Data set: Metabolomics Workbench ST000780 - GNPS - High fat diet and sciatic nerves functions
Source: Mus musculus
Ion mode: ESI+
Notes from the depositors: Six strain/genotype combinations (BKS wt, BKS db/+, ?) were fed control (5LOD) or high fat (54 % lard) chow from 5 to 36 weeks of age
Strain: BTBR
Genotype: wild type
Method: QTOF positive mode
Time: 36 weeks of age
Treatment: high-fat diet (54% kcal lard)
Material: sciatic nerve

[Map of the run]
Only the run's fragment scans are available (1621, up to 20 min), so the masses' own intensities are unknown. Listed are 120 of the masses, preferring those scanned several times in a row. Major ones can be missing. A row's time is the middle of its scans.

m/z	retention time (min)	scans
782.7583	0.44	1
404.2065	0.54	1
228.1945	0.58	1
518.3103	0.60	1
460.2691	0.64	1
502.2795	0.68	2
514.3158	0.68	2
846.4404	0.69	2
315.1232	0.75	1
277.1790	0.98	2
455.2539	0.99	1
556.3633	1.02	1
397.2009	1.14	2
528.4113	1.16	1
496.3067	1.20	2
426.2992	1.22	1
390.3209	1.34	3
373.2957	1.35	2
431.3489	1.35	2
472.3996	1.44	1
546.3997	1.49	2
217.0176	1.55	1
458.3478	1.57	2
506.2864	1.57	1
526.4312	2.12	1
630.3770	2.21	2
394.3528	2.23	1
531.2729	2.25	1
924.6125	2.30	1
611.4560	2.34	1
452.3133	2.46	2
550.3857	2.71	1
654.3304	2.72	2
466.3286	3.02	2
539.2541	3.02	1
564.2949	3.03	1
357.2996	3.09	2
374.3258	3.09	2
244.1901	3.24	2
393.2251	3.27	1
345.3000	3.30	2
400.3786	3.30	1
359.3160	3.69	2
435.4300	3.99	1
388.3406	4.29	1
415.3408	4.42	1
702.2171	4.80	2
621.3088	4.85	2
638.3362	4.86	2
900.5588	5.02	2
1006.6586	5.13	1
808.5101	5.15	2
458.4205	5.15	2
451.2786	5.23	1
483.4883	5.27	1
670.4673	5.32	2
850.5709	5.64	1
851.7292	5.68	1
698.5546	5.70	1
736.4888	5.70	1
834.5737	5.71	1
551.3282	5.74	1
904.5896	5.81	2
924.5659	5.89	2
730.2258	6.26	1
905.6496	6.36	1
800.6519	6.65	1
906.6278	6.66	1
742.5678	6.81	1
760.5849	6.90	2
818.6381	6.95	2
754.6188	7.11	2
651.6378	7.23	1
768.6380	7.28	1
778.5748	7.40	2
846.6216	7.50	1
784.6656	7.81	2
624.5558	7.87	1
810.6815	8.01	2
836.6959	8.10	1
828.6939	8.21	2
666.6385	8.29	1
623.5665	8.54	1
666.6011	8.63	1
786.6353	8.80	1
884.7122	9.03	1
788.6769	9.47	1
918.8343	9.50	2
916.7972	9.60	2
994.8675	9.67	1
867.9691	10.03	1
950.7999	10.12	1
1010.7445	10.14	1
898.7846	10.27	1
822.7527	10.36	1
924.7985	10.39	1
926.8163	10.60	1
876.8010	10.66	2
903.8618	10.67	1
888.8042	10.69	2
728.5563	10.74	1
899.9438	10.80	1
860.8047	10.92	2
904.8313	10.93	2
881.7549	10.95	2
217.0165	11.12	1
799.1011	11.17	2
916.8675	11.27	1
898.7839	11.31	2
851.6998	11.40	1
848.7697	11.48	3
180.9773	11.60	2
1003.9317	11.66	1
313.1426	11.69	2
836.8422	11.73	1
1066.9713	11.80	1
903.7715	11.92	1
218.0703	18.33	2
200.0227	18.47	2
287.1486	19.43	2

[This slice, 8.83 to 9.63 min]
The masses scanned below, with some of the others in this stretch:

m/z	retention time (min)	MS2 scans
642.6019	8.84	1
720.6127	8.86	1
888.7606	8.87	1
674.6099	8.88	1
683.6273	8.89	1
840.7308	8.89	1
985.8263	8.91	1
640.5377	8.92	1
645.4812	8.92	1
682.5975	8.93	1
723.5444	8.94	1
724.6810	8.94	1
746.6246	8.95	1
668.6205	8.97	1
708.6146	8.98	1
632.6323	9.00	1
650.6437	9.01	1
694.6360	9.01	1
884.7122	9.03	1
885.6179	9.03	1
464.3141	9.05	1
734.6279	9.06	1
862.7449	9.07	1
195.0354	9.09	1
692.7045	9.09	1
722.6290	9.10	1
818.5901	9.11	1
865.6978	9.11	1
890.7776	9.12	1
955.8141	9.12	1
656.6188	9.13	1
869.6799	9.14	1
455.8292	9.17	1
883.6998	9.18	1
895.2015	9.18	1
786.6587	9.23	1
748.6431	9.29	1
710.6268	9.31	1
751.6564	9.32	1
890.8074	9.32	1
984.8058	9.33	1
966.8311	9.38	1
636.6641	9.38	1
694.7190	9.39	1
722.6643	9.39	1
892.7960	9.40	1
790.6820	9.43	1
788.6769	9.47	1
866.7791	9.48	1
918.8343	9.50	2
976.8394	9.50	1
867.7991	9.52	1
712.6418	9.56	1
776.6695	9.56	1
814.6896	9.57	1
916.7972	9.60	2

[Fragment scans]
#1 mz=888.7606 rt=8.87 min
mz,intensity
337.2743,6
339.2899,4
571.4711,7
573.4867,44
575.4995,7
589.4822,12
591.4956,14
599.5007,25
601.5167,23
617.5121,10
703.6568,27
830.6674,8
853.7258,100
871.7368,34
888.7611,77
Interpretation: C55H102NO7+; most likely C55H98O7 as [M+NH4]+. No structure assigned. Estimated probability 0.94.
Peak assignments:
- 888.7611 C55H102NO7+ precursor
- 871.7368 C55H99O7+ (NH3 lost)
- 853.7258 C55H97O6+ (H2O + NH3 lost)
- 703.6568 C46H87O4+ (C9H15NO3 lost)
- 617.5121 C39H69O5+
- 601.5167 C39H69O4+
- 599.5007 C39H67O4+
- 591.4956 C37H67O5+
- 589.4822 C37H65O5+
- 573.4867 C37H65O4+
- 571.4711 C37H63O4+
- 337.2743 C21H37O3+

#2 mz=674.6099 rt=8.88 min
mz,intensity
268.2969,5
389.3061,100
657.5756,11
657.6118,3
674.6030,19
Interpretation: C43H80NO4+; most likely C43H76O4 as [M+NH4]+. No structure assigned. Estimated probability 0.98.
Peak assignments:
- 674.6030 C43H80NO4+ precursor
- 389.3061 C25H41O3+

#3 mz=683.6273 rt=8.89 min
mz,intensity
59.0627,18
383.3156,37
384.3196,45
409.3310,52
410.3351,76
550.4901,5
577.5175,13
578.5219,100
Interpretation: Composition C41H83N2O5+; not identified further. Another ion of the same compound would help confirm this.

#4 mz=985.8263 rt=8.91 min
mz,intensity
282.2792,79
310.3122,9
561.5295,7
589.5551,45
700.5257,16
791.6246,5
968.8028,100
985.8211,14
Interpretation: Best ion formula, uncertain: C57H114N2O8P+. Another ion of the same compound would help confirm this. Estimated probability 0.53.
Peak assignments:
- 985.8211 C57H114N2O8P+ precursor
- 968.8028 C57H111NO8P+ (NH3 lost)
- 791.6246 C43H88N2O8P+ (C14H26 lost)
- 700.5257 C39H75NO7P+
- 310.3122 C20H40NO+
- 282.2792 C18H36NO+

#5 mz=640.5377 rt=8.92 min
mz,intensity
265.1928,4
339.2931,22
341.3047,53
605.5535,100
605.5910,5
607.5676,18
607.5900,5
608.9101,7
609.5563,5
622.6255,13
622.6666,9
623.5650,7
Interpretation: Reads as inorganic or metal-containing ion. Estimated probability 0.80.

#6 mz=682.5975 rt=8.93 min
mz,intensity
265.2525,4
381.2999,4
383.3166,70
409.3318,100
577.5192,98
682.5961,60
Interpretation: C41H80NO6+; most likely C41H76O6 as [M+NH4]+. No structure assigned. Estimated probability 0.99.
Peak assignments:
- 682.5961 C41H80NO6+ precursor
- 577.5192 C37H69O4+ (C4H11NO2 lost)
- 409.3318 C25H45O4+
- 383.3166 C23H43O4+
- 265.2525 C18H33O+

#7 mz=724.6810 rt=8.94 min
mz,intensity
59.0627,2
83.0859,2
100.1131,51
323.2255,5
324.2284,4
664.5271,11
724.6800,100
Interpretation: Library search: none. Formula candidates: C45H90NO5+, score 0.53. Low-mass fragments fit 100.1131 C6H14N+.

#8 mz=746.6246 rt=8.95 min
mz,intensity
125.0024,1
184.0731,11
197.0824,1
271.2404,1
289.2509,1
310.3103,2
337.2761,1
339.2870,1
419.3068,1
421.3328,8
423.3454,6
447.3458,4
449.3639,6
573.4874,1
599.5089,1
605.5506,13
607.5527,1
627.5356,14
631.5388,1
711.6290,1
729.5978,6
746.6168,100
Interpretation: triacylglycerol; TG 43:4; C46H80O6; [M+NH4]+.
Peak assignments:
- 627.5356 C41H71O4+ (C5H13NO2 lost)
- 605.5506 C39H73O4+ (C7H11NO2 lost)
- 599.5089 C39H67O4+ (C7H17NO2 lost)
- 573.4874 C37H65O4+ (C9H19NO2 lost)
- 449.3639 C28H49O4+
- 447.3458 C28H47O4+
- 423.3454 C26H47O4+
- 421.3328 C26H45O4+
- 337.2761 C21H37O3+
- 310.3103 C20H40NO+

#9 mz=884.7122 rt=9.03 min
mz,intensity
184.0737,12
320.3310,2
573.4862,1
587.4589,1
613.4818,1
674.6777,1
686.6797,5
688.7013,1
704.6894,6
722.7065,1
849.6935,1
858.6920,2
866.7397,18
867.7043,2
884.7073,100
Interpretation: Best ion formula, uncertain: C51H99NO8P+. Estimated probability 0.57.
Peak assignments:
- 884.7073 C51H99NO8P+ precursor
- 867.7043 C51H98NO7P+•
- 858.6920 C49H97NO8P+ (C2H2 lost)
- 722.7065 C46H92NO4+ (C5H7O4P lost)
- 686.6797 C46H88NO2+ (C5H11O6P lost)
- 613.4818 C32H70O8P+
- 573.4862 C37H65O4+
- 320.3310 C22H42N+
- 184.0737 C5H15NO4P+

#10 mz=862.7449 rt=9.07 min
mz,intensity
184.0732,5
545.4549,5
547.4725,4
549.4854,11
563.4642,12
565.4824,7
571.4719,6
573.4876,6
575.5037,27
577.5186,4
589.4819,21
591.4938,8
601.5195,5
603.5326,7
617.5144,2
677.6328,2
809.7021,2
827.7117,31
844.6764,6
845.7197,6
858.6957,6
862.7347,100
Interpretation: Best ion formula, uncertain: C53H100NO7+.
Peak assignments:
- 845.7197 C53H97O7+ (NH3 lost)
- 827.7117 C53H95O6+ (H2O + NH3 lost)
- 809.7021 C53H93O5+ (2 H2O + NH3 lost)
- 617.5144 C39H69O5+
- 603.5326 C39H71O4+
- 601.5195 C39H69O4+
- 589.4819 C37H65O5+
- 577.5186 C37H69O4+
- 575.5037 C37H67O4+
- 573.4876 C37H65O4+
- 565.4824 C35H65O5+
- 563.4642 C35H63O5+
- 549.4854 C35H65O4+
- 547.4725 C35H63O4+
- 545.4549 C35H61O4+

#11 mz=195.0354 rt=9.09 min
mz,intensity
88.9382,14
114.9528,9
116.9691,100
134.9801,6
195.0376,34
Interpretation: Reads as inorganic or metal-containing ion. Estimated probability 0.80.

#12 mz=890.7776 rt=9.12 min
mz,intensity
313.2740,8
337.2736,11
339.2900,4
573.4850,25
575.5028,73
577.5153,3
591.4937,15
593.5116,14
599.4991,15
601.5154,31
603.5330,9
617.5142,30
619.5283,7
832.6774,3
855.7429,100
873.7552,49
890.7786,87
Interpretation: Best ion formula, uncertain: C55H104NO7+.
Peak assignments:
- 890.7786 C55H104NO7+ precursor
- 873.7552 C55H101O7+ (NH3 lost)
- 855.7429 C55H99O6+ (H2O + NH3 lost)
- 619.5283 C39H71O5+
- 617.5142 C39H69O5+
- 603.5330 C39H71O4+
- 593.5116 C37H69O5+
- 575.5028 C37H67O4+
- 573.4850 C37H65O4+
- 339.2900 C21H39O3+
- 337.2736 C21H37O3+
- 313.2740 C19H37O3+

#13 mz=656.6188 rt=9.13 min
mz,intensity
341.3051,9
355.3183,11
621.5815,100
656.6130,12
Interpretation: Best ion formula, uncertain: C40H82NO5+.
Peak assignments:
- 656.6130 C40H82NO5+ precursor
- 621.5815 C40H77O4+ (H2O + NH3 lost)
- 341.3051 C21H41O3+

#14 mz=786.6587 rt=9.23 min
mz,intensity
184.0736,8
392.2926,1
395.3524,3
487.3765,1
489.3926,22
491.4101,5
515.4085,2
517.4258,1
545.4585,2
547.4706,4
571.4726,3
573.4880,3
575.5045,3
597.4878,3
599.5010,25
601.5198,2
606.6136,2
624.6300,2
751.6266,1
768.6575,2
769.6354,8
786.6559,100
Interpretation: Level 3: TG 46:5 | C49H84O6 | [M+NH4]+.
Peak assignments:
- 786.6559 C49H88NO6+ precursor
- 769.6354 C49H85O6+ (NH3 lost)
- 751.6266 C49H83O5+ (H2O + NH3 lost)
- 624.6300 C40H82NO3+ (C9H6O3 lost)
- 601.5198 C39H69O4+ (C10H19NO2 lost)
- 599.5010 C39H67O4+ (C10H21NO2 lost)
- 597.4878 C39H65O4+ (C10H23NO2 lost)
- 575.5045 C37H67O4+
- 573.4880 C37H65O4+
- 571.4726 C37H63O4+
- 547.4706 C35H63O4+
- 545.4585 C35H61O4+
- 517.4258 C33H57O4+
- 515.4085 C33H55O4+
- 491.4101 C31H55O4+
- 489.3926 C31H53O4+
- 487.3765 C31H51O4+
- 395.3524 C25H47O3+

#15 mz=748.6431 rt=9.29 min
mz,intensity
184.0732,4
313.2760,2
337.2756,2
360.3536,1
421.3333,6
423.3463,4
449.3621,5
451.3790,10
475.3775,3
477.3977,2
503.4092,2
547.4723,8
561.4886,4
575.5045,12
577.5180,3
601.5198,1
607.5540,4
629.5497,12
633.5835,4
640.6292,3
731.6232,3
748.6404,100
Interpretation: Level 4: C46H86NO6+.
Peak assignments:
- 748.6404 C46H86NO6+ precursor
- 731.6232 C46H83O6+ (NH3 lost)
- 640.6292 C40H82NO4+ (C6H4O2 lost)
- 633.5835 C41H77O4+ (C5H9NO2 lost)
- 629.5497 C41H73O4+ (C5H13NO2 lost)
- 601.5198 C39H69O4+ (C7H17NO2 lost)
- 577.5180 C37H69O4+ (C9H17NO2 lost)
- 575.5045 C37H67O4+ (C9H19NO2 lost)
- 561.4886 C36H65O4+ (C10H21NO2 lost)
- 547.4723 C35H63O4+
- 503.4092 C32H55O4+
- 477.3977 C30H53O4+
- 475.3775 C30H51O4+
- 451.3790 C28H51O4+
- 449.3621 C28H49O4+
- 423.3463 C26H47O4+
- 421.3333 C26H45O4+
- 337.2756 C21H37O3+
- 313.2760 C19H37O3+

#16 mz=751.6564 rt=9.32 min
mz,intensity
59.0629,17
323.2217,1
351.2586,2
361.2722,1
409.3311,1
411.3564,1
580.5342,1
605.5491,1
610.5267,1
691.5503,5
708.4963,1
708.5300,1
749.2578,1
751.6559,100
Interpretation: Composition C45H87N2O6+; not identified further. Another ion of the same compound would help confirm this.

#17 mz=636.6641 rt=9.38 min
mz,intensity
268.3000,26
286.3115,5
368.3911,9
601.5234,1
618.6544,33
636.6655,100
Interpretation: [M+H]+ of C42H85NO2; a weak lead is N-[(2S,3R)-3-hydroxyoctadecan-2-yl]tetracosanamide, CCCCCCCCCCCCCCCCCCCCCCCC(=O)NC(C)C(O)CCCCCCCCCCCCCCC or something close to it. Estimated probability 0.53.
Peak assignments:
- 636.6655 C42H86NO2+ precursor
- 618.6544 C42H84NO+ (H2O lost)
- 368.3911 C24H50NO+
- 286.3115 C18H40NO+
- 268.3000 C18H38N+

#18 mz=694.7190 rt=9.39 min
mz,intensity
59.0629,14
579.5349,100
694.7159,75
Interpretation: Reads as inorganic or metal-containing ion. Estimated probability 0.80.

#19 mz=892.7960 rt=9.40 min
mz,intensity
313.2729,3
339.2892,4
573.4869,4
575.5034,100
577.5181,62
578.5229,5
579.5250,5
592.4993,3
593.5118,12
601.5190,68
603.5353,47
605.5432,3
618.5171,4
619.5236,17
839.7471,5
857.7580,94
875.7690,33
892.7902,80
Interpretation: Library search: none. No confident formula. Neutral losses: NH3 to 875.7690, H2O + NH3 to 857.7580.

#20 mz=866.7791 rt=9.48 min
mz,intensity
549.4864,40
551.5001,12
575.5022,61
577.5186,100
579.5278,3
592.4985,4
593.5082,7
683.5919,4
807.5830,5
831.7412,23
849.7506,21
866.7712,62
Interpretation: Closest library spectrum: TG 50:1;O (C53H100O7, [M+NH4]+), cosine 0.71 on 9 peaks; too weak to name it. No confident formula. Neutral losses: NH3 to 849.7506, H2O + NH3 to 831.7412.

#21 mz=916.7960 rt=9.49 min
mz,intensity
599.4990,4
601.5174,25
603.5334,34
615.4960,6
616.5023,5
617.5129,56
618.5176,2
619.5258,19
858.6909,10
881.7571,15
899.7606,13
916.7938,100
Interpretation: Composition C57H106NO7+; not identified further. Estimated probability 0.99.
Peak assignments:
- 916.7938 C57H106NO7+ precursor
- 881.7571 C57H101O6+ (H2O + NH3 lost)
- 617.5129 C39H69O5+
- 615.4960 C39H67O5+
- 603.5334 C39H71O4+
- 601.5174 C39H69O4+

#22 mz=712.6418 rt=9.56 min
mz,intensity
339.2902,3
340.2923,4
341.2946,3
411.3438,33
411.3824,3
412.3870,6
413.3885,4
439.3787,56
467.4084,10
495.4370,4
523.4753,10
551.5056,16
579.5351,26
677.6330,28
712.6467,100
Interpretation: Composition C43H86NO6+; not identified further. Estimated probability 0.98.
Peak assignments:
- 712.6467 C43H86NO6+ precursor
- 579.5351 C37H71O4+ (C6H15NO2 lost)
- 551.5056 C35H67O4+ (C8H19NO2 lost)
- 523.4753 C33H63O4+ (C10H23NO2 lost)
- 467.4084 C29H55O4+
- 439.3787 C27H51O4+
- 411.3824 C26H51O3+
- 339.2902 C21H39O3+

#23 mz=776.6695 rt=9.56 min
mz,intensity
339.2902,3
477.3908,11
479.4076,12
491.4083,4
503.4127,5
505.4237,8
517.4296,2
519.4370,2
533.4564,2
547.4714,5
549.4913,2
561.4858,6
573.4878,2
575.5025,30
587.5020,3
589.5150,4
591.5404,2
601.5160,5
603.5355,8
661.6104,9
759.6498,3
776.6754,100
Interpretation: C48H90NO6+; most likely C48H86O6 as [M+NH4]+. No structure assigned. Estimated probability 0.91.
Peak assignments:
- 776.6754 C48H90NO6+ precursor
- 759.6498 C48H87O6+ (NH3 lost)
- 661.6104 C43H81O4+ (C5H9NO2 lost)
- 603.5355 C39H71O4+ (C9H19NO2 lost)
- 601.5160 C39H69O4+ (C9H21NO2 lost)
- 587.5020 C38H67O4+ (C10H23NO2 lost)
- 575.5025 C37H67O4+
- 573.4878 C37H65O4+
- 561.4858 C36H65O4+
- 549.4913 C35H65O4+
- 547.4714 C35H63O4+
- 533.4564 C34H61O4+
- 517.4296 C33H57O4+
- 505.4237 C32H57O4+
- 503.4127 C32H55O4+
- 491.4083 C31H55O4+
- 479.4076 C30H55O4+
- 339.2902 C21H39O3+

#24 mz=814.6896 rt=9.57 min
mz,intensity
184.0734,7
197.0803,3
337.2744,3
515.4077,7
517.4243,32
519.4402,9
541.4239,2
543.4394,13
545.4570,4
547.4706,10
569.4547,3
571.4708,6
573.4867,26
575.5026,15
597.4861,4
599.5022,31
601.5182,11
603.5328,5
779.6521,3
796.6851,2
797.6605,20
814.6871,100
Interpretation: Lipid: TG 48:5 (C51H88O6, [M+NH4]+). Only the total of carbons and double bonds is known.
Peak assignments:
- 814.6871 C51H92NO6+ precursor
- 796.6851 C51H90NO5+ (H2O lost)
- 779.6521 C51H87O5+ (H2O + NH3 lost)
- 603.5328 C39H71O4+
- 601.5182 C39H69O4+
- 599.5022 C39H67O4+
- 597.4861 C39H65O4+
- 575.5026 C37H67O4+
- 573.4867 C37H65O4+
- 571.4708 C37H63O4+
- 569.4547 C37H61O4+
- 547.4706 C35H63O4+
- 545.4570 C35H61O4+
- 543.4394 C35H59O4+
- 541.4239 C35H57O4+
- 519.4402 C33H59O4+
- 517.4243 C33H57O4+
- 515.4077 C33H55O4+
- 337.2744 C21H37O3+
- 197.0803 C10H13O4+

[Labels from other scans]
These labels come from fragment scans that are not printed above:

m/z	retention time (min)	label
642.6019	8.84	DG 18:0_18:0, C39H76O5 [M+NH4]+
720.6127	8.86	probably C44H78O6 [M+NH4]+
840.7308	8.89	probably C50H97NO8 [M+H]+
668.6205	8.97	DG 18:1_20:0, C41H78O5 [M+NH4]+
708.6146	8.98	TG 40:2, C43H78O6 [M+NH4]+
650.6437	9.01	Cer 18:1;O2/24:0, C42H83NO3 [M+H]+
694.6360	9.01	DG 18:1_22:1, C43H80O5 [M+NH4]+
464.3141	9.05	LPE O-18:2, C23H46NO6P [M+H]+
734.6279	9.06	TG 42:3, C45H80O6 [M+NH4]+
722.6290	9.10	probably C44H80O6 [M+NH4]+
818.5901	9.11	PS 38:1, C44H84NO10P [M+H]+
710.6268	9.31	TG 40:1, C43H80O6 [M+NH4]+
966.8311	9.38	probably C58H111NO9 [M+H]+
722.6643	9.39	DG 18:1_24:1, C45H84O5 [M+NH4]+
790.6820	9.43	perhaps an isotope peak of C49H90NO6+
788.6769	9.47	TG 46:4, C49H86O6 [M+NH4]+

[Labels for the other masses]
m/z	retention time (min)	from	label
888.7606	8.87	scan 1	probably C55H98O7 [M+NH4]+
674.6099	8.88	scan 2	probably C43H76O4 [M+NH4]+
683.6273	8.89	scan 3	probably C41H83N2O5+
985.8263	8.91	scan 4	tentatively C57H114N2O8P+
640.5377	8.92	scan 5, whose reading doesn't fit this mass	unassigned
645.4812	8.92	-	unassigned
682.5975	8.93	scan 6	probably C41H76O6 [M+NH4]+
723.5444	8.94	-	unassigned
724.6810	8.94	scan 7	unassigned
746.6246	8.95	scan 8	TG 43:4, C46H80O6 [M+NH4]+
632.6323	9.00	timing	probably [M+H-H2O]+ of the molecule that gives 650.6437 (Cer 18:1;O2/24:0)
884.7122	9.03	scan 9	tentatively C51H99NO8P+
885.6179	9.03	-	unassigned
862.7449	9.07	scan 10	tentatively C53H100NO7+
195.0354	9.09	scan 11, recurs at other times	probably an inorganic or metal-containing ion (perhaps background, or a peak's tail)
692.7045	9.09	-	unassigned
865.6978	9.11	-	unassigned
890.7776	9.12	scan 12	tentatively C55H104NO7+
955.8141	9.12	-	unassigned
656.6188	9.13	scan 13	tentatively C40H82NO5+
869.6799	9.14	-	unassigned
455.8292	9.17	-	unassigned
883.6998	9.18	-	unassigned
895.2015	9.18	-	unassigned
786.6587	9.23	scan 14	TG 46:5, C49H84O6 [M+NH4]+
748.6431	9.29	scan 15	C46H86NO6+
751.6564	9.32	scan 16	probably C45H87N2O6+
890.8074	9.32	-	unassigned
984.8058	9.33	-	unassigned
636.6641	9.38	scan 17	tentatively N-[(2S,3R)-3-hydroxyoctadecan-2-yl]tetracosanamide or an isomer, C42H85NO2 [M+H]+
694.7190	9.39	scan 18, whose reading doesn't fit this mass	unassigned
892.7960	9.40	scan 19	unassigned
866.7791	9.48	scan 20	unassigned
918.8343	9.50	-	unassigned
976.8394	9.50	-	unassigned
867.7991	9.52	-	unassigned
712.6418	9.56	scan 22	C43H86NO6+
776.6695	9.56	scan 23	probably C48H86O6 [M+NH4]+
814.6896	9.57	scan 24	TG 48:5, C51H88O6 [M+NH4]+
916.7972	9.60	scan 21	C57H106NO7+

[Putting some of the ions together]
- At 9.01 min, 2 masses probably come from one molecule, Cer 18:1;O2/24:0 (C42H83NO3): 650.6437 [M+H]+ and 632.6323 [M+H-H2O]+.